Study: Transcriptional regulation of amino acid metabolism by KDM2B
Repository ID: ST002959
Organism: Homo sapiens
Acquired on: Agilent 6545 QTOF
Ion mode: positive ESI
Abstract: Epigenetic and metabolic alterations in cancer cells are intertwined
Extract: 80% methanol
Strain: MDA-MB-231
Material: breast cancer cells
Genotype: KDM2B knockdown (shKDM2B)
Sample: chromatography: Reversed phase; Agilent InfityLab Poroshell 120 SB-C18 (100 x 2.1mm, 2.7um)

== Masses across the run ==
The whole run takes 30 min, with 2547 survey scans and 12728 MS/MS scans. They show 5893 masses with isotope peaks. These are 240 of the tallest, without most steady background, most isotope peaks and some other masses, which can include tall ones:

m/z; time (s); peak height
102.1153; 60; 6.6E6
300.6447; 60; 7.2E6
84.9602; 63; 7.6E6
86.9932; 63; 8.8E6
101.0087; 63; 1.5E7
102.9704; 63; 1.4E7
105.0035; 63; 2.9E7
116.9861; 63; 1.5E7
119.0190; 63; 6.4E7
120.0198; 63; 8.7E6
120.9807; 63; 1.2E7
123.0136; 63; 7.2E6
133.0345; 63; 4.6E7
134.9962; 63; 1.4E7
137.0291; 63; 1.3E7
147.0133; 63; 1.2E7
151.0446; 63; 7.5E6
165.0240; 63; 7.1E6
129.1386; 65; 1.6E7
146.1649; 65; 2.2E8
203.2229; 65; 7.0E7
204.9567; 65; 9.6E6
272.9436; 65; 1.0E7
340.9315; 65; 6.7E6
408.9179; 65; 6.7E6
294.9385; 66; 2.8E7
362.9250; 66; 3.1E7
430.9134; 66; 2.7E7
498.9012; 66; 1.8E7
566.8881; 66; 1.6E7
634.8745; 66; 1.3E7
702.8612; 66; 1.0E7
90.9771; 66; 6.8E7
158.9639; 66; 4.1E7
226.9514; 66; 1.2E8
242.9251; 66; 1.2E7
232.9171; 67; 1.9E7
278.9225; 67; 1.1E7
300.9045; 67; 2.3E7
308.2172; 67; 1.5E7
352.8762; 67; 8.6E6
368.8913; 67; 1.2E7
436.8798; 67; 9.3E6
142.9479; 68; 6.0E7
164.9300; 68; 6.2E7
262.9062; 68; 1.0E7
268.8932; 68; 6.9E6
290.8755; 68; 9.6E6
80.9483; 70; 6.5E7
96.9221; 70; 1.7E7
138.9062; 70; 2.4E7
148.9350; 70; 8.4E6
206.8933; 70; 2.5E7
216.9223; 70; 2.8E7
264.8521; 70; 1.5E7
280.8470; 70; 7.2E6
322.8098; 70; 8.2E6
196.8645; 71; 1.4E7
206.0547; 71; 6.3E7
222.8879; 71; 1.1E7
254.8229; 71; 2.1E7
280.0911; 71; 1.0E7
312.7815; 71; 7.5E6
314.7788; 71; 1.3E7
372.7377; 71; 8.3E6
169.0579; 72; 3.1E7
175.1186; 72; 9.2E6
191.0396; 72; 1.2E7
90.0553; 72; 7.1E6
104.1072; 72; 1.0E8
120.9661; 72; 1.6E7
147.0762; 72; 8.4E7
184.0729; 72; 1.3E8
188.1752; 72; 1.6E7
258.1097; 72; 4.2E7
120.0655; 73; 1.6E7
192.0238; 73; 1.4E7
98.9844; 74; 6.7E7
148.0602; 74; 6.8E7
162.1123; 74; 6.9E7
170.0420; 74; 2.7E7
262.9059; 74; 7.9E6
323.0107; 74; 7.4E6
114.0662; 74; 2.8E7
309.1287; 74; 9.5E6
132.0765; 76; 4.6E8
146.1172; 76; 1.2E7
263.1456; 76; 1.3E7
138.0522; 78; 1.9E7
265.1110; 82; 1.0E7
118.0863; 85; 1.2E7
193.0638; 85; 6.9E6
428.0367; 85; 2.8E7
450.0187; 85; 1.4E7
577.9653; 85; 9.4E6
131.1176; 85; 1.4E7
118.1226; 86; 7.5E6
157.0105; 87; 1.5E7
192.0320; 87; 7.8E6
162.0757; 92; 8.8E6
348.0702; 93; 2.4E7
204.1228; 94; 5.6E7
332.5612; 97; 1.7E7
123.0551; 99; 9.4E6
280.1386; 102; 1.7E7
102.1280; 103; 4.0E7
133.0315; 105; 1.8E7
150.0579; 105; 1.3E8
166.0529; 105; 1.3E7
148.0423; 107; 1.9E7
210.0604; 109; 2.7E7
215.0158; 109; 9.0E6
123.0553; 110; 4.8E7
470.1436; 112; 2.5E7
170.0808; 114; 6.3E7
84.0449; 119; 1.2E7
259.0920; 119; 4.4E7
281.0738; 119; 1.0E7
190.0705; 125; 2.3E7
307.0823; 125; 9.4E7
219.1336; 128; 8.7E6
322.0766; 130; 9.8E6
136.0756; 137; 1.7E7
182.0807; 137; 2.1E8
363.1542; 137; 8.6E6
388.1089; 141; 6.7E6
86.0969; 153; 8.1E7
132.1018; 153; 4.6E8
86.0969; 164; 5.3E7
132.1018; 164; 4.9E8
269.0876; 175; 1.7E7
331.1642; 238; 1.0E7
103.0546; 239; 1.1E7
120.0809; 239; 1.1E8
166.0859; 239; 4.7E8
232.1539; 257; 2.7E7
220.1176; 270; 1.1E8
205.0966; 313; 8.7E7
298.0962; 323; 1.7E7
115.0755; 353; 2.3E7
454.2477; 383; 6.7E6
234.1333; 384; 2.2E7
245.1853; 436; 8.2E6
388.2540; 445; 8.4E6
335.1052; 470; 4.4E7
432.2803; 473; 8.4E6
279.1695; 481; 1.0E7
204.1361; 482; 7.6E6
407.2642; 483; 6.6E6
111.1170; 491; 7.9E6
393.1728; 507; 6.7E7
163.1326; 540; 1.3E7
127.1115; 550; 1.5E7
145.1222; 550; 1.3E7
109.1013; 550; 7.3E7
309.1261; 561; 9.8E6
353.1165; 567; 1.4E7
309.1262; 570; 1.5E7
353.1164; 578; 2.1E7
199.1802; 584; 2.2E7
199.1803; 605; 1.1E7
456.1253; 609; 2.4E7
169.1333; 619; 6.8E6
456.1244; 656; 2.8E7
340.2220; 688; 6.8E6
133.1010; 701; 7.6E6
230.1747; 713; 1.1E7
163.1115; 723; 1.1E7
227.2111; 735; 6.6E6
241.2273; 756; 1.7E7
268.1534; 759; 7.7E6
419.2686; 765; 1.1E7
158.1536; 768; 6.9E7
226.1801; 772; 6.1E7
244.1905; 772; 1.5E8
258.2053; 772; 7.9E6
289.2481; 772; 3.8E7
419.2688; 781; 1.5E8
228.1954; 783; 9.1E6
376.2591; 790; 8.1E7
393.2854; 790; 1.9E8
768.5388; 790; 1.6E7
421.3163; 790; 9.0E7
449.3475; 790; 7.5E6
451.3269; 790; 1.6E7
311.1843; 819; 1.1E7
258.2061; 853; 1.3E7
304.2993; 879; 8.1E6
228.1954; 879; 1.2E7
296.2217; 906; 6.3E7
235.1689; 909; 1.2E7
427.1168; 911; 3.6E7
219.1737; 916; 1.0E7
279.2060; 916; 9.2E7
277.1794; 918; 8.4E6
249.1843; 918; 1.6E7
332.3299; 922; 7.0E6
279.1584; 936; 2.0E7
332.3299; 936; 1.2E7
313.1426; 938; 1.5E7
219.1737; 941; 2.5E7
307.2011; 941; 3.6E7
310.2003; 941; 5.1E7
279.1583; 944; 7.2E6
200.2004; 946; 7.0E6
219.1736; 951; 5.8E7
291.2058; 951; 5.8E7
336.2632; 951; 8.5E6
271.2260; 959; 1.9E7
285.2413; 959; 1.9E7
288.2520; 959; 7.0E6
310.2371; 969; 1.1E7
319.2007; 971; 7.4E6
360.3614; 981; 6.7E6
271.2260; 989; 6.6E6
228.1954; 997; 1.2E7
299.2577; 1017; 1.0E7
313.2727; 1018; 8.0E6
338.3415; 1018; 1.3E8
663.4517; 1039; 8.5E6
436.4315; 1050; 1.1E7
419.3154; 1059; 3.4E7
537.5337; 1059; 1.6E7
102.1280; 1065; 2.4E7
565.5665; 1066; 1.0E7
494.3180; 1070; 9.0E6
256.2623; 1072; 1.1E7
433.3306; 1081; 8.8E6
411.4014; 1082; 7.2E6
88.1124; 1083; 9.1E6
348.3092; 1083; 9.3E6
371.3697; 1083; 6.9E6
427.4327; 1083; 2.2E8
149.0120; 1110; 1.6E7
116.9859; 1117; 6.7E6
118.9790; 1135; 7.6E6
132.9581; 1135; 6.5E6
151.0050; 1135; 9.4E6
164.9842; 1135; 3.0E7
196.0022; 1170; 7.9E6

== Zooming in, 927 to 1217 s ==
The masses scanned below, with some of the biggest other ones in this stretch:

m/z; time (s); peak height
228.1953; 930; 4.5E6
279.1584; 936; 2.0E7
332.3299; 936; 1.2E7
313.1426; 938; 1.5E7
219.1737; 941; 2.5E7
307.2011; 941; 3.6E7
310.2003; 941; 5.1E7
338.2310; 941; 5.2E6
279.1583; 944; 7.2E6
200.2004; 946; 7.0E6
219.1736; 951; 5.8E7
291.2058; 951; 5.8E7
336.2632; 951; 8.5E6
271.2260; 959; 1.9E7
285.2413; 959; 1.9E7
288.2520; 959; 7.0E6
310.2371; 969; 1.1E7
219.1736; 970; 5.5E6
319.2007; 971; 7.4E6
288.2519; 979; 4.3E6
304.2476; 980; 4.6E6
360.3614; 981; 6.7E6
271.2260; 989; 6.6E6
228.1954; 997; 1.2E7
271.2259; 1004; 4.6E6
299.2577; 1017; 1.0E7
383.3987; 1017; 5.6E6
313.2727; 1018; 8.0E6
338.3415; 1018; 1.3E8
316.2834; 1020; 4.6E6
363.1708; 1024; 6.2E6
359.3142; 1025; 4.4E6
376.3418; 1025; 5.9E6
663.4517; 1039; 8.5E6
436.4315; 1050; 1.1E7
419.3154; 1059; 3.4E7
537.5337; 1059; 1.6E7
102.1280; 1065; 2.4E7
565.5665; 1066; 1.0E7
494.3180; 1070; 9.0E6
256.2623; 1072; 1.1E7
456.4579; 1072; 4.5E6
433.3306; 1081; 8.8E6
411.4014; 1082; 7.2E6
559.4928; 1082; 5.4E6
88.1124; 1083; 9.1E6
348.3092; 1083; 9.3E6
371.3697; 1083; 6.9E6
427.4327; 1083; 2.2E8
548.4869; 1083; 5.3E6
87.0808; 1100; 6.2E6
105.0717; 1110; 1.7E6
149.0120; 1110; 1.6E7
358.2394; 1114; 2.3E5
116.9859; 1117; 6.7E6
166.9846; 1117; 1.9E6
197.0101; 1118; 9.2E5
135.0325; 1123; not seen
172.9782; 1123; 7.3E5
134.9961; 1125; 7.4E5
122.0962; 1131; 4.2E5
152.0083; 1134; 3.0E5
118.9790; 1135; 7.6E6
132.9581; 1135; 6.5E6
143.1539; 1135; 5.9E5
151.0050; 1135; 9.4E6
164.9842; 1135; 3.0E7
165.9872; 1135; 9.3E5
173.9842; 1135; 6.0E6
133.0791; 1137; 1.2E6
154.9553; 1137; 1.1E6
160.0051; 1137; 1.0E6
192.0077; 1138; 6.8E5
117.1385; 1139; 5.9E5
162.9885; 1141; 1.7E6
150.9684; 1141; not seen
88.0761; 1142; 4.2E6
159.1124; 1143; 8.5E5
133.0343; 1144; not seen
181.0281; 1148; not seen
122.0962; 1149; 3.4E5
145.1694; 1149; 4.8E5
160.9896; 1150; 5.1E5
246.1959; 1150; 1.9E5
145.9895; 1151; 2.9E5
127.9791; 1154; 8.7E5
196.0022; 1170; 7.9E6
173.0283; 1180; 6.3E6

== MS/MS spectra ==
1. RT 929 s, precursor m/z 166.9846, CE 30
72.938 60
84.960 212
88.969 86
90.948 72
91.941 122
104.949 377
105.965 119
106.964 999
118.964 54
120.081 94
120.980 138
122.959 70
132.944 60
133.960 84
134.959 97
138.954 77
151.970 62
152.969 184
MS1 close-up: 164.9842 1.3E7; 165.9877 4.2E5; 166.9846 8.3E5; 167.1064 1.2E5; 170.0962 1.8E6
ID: Reads as inorganic or metal-containing ion. (p = 0.80)

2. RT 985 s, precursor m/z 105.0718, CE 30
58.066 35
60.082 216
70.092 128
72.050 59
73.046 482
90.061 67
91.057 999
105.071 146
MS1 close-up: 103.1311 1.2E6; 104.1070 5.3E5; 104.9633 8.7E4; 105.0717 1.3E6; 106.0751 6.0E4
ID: Mass differences fit CH4O to 73.046. Formula: undetermined. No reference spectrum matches.

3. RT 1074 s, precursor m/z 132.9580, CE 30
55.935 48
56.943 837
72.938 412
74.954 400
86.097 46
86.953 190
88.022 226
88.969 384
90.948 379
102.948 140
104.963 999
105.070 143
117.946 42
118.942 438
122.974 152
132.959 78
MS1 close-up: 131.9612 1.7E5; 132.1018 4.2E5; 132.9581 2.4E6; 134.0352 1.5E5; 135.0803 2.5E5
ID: Reads as inorganic or metal-containing ion. (p = 0.80)

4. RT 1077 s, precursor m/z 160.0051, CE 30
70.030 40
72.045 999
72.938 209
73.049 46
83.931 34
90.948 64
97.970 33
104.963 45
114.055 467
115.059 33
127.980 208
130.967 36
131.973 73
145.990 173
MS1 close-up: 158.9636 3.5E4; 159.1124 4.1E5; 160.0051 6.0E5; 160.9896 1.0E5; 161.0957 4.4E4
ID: Reads as inorganic or metal-containing ion. (p = 0.80)

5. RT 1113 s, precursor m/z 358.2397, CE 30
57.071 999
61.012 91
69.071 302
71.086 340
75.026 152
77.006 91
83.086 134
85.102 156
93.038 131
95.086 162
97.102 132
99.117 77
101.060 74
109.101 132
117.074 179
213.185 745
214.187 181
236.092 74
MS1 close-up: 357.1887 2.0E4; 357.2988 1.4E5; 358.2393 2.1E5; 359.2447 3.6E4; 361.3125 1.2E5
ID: By mass alone: 109.101 C8H13+, 101.060 C5H9O2+, 99.117 C7H15+, 97.102 C7H13+, 95.086 C7H11+, 85.102 C6H13+, 83.086 C6H11+, 69.071 C5H9+. Formula: undetermined. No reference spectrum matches.

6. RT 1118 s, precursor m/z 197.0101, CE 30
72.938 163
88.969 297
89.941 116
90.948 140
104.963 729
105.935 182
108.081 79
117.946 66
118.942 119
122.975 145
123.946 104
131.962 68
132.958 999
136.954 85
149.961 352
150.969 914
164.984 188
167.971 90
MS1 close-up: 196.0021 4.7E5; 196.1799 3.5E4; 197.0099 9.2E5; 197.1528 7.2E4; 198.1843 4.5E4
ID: Reads as inorganic or metal-containing ion. (p = 0.80)

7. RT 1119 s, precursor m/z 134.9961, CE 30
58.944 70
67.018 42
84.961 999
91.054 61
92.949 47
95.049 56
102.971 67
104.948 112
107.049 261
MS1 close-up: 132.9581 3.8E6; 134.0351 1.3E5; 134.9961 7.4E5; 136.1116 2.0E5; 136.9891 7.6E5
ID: Reads as inorganic or metal-containing ion. This scan alone may not settle the call. (p = 0.78)

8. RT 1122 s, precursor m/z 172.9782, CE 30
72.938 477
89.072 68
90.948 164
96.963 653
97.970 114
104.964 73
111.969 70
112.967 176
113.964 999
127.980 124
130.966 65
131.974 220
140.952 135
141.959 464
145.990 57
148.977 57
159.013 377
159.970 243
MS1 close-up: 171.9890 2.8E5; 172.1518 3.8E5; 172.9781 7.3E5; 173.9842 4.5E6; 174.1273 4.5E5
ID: Reads as inorganic or metal-containing ion. (p = 0.80)

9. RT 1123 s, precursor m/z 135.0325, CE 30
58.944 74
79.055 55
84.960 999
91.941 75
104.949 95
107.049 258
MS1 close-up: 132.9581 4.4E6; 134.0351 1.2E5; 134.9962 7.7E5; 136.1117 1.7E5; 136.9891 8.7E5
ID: Formula: undetermined. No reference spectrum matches.

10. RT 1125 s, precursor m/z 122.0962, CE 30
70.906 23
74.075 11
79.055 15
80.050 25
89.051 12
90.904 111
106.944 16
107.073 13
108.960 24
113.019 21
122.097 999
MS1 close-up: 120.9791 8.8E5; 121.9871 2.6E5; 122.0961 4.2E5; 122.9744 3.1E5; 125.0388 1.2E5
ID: The ion is C8H12N+.

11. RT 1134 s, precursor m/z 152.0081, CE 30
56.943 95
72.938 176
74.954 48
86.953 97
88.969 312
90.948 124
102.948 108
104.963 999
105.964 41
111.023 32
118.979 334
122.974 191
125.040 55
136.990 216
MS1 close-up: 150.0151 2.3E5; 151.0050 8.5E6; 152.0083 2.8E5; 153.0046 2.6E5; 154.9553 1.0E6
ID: Reads as inorganic or metal-containing ion. (p = 0.80)

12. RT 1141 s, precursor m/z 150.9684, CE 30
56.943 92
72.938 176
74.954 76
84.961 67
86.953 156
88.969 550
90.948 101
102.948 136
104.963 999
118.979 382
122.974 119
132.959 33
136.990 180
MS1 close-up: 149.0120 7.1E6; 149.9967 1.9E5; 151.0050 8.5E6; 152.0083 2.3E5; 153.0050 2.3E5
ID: Reads as inorganic or metal-containing ion. (p = 0.80)

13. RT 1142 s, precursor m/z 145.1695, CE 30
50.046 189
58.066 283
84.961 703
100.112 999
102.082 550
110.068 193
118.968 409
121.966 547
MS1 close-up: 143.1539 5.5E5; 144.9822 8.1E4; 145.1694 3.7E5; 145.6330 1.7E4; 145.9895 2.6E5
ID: C8H21N2+; most likely C8H20N2 as [M+H]+. No structure assigned. Much of the strong signal is not assigned to this ion.

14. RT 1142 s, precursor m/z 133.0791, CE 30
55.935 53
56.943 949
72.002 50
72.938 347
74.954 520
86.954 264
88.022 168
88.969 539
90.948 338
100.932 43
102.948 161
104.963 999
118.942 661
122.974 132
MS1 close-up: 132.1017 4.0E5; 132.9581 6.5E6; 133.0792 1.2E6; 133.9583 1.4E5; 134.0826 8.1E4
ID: Reads as inorganic or metal-containing ion. (p = 0.80) The spectrum may be mixed.

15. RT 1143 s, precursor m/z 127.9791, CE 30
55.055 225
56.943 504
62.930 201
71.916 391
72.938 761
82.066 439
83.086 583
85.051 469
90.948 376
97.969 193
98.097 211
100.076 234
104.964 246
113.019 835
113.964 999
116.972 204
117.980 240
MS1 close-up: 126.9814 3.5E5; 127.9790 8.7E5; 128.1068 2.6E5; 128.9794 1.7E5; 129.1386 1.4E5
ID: Reads as inorganic or metal-containing ion. (p = 0.80)

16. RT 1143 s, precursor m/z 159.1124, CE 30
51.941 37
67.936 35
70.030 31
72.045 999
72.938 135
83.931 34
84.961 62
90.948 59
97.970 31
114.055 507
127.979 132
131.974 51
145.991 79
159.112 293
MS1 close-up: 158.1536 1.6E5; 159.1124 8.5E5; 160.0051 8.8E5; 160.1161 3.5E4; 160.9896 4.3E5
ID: Tentatively N,N-dimethylmorpholine-4-carboxamide, CN(C)C(=O)N1CCOCC1 (C7H14N2O2, [M+H]+). (p = 0.54).
Structure candidates for C7H14N2O2 [M+H]+, most likely first: 0.54 N,N-dimethylmorpholine-4-carboxamide, CN(C)C(=O)N1CCOCC1; 0.46 not listed
Peak assignments: 159.112 = C7H15N2O2+ precursor; 114.055 = C5H8NO2+ loss of C2H7N; 72.045 = C3H6NO+ loss of C4H9NO

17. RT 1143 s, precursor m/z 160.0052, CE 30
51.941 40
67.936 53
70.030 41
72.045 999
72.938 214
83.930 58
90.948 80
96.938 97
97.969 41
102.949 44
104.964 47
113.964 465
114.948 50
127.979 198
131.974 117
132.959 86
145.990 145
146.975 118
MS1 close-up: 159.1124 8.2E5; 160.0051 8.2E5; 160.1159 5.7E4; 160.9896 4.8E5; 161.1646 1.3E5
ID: Reads as inorganic or metal-containing ion. (p = 0.80)

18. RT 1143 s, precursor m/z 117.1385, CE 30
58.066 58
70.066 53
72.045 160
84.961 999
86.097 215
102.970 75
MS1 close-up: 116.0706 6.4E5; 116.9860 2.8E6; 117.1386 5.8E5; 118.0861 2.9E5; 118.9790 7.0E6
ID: The ion is C6H17N2+. This scan alone may not settle the call. Much of the strong signal is not assigned to this ion. The spectrum may be mixed.

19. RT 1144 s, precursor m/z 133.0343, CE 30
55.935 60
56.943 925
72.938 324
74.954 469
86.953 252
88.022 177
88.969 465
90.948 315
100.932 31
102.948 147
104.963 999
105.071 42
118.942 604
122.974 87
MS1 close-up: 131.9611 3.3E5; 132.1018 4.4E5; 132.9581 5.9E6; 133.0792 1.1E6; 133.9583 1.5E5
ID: Reads as inorganic or metal-containing ion. (p = 0.80)

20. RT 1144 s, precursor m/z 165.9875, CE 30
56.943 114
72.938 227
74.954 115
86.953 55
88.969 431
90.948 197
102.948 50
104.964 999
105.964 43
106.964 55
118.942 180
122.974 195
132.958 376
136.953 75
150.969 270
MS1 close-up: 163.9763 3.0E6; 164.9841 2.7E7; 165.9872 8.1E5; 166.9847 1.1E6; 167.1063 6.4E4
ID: Reads as inorganic or metal-containing ion. (p = 0.80)

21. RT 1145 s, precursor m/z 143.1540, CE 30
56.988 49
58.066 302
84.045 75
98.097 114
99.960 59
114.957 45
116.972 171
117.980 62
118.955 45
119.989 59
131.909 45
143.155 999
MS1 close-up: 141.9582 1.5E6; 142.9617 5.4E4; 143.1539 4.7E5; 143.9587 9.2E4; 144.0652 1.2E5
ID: The ion is C8H19N2+.

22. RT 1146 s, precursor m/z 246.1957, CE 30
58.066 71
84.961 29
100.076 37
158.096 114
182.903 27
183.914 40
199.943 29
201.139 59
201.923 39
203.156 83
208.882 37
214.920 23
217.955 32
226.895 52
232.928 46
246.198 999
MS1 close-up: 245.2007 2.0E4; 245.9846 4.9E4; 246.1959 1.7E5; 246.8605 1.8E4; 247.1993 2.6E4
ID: Mass differences fit C2H7N to 201.139. Formula: undetermined. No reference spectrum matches.

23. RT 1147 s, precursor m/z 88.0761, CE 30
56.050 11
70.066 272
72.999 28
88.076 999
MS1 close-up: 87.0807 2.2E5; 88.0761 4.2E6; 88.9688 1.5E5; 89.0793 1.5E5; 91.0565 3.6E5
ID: The ion is C4H10NO+. (p = 0.92).
Structure candidates, most likely first: 0.28 Diethanolamine, OCCNCCO as [M+H-H2O]+; 0.05 1,2-dimethylaziridin-2-ol, CN1CC1(C)O as [M+H]+; 0.04 2-(1-Aziridinyl)ethanol, OCCN1CC1 as [M+H]+; 0.63 not listed
Peak assignments: 88.076 = C4H10NO+ precursor; 70.066 = C4H8N+ loss of H2O; 56.050 = C3H6N+ loss of CH4O

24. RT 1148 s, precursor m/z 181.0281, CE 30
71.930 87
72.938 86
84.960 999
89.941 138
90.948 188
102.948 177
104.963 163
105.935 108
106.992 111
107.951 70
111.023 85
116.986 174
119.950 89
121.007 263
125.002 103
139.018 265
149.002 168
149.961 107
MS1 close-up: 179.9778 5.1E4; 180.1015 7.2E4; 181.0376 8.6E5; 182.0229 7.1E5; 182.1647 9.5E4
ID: Reads as inorganic or metal-containing ion. (p = 0.80)

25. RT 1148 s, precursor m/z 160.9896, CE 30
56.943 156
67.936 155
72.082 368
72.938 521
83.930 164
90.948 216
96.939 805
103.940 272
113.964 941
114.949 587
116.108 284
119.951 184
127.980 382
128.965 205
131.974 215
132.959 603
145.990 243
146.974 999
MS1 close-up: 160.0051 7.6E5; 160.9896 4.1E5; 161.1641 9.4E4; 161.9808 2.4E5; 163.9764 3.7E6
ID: Reads as inorganic or metal-containing ion. (p = 0.80)

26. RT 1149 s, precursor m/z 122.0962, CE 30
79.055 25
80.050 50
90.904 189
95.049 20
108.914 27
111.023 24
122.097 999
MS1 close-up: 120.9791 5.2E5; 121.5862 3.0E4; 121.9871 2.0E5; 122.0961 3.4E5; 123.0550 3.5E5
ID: C8H12N+; most likely C8H11N as [M+H]+. No structure assigned.

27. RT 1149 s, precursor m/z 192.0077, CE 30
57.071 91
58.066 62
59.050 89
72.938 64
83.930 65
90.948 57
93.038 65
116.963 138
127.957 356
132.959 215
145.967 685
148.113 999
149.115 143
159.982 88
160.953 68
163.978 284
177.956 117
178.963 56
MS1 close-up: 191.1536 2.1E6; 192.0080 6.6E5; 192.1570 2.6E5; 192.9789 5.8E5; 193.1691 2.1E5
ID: Reads as inorganic or metal-containing ion. (p = 0.80)

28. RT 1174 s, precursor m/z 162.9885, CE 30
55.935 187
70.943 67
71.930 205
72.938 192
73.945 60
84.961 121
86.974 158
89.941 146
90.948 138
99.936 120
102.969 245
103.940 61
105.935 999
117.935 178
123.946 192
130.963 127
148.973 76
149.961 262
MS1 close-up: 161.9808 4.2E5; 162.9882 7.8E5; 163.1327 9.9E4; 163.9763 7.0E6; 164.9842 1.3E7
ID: Reads as inorganic or metal-containing ion. (p = 0.80)

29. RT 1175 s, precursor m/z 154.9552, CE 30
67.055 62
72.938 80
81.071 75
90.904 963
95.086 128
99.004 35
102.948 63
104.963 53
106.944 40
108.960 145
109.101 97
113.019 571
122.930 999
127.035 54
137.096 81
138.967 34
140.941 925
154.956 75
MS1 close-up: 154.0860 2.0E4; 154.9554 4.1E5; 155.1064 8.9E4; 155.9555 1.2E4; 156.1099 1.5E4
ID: Mass differences fit CH4O to 122.930. Formula: undetermined. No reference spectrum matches.

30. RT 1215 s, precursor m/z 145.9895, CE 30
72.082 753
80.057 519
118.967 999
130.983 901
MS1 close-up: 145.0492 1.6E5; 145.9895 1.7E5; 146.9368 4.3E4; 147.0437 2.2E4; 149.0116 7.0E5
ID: Reads as inorganic or metal-containing ion. This scan alone may not settle the call. (p = 0.78)

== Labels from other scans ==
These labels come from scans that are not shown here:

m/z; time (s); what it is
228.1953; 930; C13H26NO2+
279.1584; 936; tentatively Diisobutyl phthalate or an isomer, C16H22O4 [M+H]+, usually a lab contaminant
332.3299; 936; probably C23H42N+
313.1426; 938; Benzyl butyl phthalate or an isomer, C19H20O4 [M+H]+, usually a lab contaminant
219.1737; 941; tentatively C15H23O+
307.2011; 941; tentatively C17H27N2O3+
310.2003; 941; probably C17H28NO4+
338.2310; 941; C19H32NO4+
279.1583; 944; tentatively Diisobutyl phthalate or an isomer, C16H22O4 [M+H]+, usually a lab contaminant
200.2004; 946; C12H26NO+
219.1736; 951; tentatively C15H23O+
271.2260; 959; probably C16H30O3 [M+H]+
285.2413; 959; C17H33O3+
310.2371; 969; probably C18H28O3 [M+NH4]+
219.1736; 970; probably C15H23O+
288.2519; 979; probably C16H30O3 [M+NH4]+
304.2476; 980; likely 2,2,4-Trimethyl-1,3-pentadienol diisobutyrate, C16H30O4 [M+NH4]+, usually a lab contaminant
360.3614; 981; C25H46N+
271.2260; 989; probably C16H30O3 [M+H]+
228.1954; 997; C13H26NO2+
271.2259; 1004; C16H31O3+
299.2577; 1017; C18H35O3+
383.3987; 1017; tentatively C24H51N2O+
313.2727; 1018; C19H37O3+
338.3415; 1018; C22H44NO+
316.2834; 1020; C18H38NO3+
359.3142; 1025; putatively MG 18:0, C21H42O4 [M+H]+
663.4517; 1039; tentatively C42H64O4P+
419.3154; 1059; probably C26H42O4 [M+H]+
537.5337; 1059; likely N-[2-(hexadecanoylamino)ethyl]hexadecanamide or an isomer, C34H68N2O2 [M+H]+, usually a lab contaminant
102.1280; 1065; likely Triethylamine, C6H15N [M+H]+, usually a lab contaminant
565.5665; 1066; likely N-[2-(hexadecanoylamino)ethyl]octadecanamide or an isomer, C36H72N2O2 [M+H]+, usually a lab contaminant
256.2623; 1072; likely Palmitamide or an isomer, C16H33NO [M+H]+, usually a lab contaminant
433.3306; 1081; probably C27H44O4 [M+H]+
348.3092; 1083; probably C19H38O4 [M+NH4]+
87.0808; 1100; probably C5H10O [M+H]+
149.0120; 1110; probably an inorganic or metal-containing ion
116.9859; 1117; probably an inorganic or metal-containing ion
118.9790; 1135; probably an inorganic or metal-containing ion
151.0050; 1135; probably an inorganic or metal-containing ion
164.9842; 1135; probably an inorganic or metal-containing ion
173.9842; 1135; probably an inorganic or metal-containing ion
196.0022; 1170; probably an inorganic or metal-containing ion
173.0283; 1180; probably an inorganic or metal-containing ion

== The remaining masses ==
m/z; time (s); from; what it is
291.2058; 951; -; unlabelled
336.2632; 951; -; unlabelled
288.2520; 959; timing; probably [M+NH4]+ of the molecule that gives 271.2260 (C16H30O3)
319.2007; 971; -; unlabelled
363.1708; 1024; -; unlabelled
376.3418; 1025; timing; probably [M+NH4]+ of the molecule that gives 359.3142 (putatively MG 18:0)
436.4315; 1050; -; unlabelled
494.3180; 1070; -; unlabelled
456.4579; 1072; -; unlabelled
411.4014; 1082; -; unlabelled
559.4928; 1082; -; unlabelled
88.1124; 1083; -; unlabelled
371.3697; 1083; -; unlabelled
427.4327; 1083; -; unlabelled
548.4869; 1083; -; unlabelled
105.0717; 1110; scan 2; unlabelled
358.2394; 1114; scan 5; unlabelled
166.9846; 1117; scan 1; probably an inorganic or metal-containing ion
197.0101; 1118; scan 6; probably an inorganic or metal-containing ion
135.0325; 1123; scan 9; unlabelled
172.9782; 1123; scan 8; probably an inorganic or metal-containing ion
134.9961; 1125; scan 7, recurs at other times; probably an inorganic or metal-containing ion (perhaps background, or a peak's tail)
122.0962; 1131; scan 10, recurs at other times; probably C8H12N+ (perhaps background, or a peak's tail)
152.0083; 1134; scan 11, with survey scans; probably an isotope peak of 151.0050
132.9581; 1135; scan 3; probably an inorganic or metal-containing ion
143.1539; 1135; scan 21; probably C8H19N2+
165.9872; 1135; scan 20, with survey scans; probably an isotope peak of 164.9842
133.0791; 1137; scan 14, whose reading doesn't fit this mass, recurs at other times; unlabelled (perhaps background, or a peak's tail)
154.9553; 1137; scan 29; unlabelled
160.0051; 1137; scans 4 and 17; probably an inorganic or metal-containing ion
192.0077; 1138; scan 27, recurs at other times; probably an inorganic or metal-containing ion (perhaps background, or a peak's tail)
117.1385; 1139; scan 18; probably C6H17N2+ (the spectrum may be mixed)
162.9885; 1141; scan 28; probably an inorganic or metal-containing ion
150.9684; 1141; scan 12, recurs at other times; probably an inorganic or metal-containing ion (not in the survey scan, so doubtful) (perhaps background, or a peak's tail)
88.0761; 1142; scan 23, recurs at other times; C4H10NO+ (perhaps background, or a peak's tail)
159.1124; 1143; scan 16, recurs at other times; tentatively N,N-dimethylmorpholine-4-carboxamide, C7H14N2O2 [M+H]+ (perhaps background, or a peak's tail)
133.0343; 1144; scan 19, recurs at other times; probably an inorganic or metal-containing ion (not in the survey scan, so doubtful) (perhaps background, or a peak's tail)
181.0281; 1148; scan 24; probably an inorganic or metal-containing ion (not in the survey scan, so doubtful)
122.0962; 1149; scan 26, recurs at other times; probably C8H11N [M+H]+ (perhaps background, or a peak's tail)
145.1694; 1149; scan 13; probably C8H20N2 [M+H]+ (the spectrum may be mixed)
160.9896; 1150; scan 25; probably an inorganic or metal-containing ion
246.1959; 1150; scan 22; unlabelled
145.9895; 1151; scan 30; probably an inorganic or metal-containing ion
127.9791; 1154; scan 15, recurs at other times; probably an inorganic or metal-containing ion (perhaps background, or a peak's tail)

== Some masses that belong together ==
- At 959 s, 2 masses probably come from one molecule, C16H30O3: 271.2260 [M+H]+ and 288.2520 [M+NH4]+.
- At 1025 s, 2 masses probably come from one molecule, putatively MG 18:0 (C21H42O4): 359.3142 [M+H]+ and 376.3418 [M+NH4]+.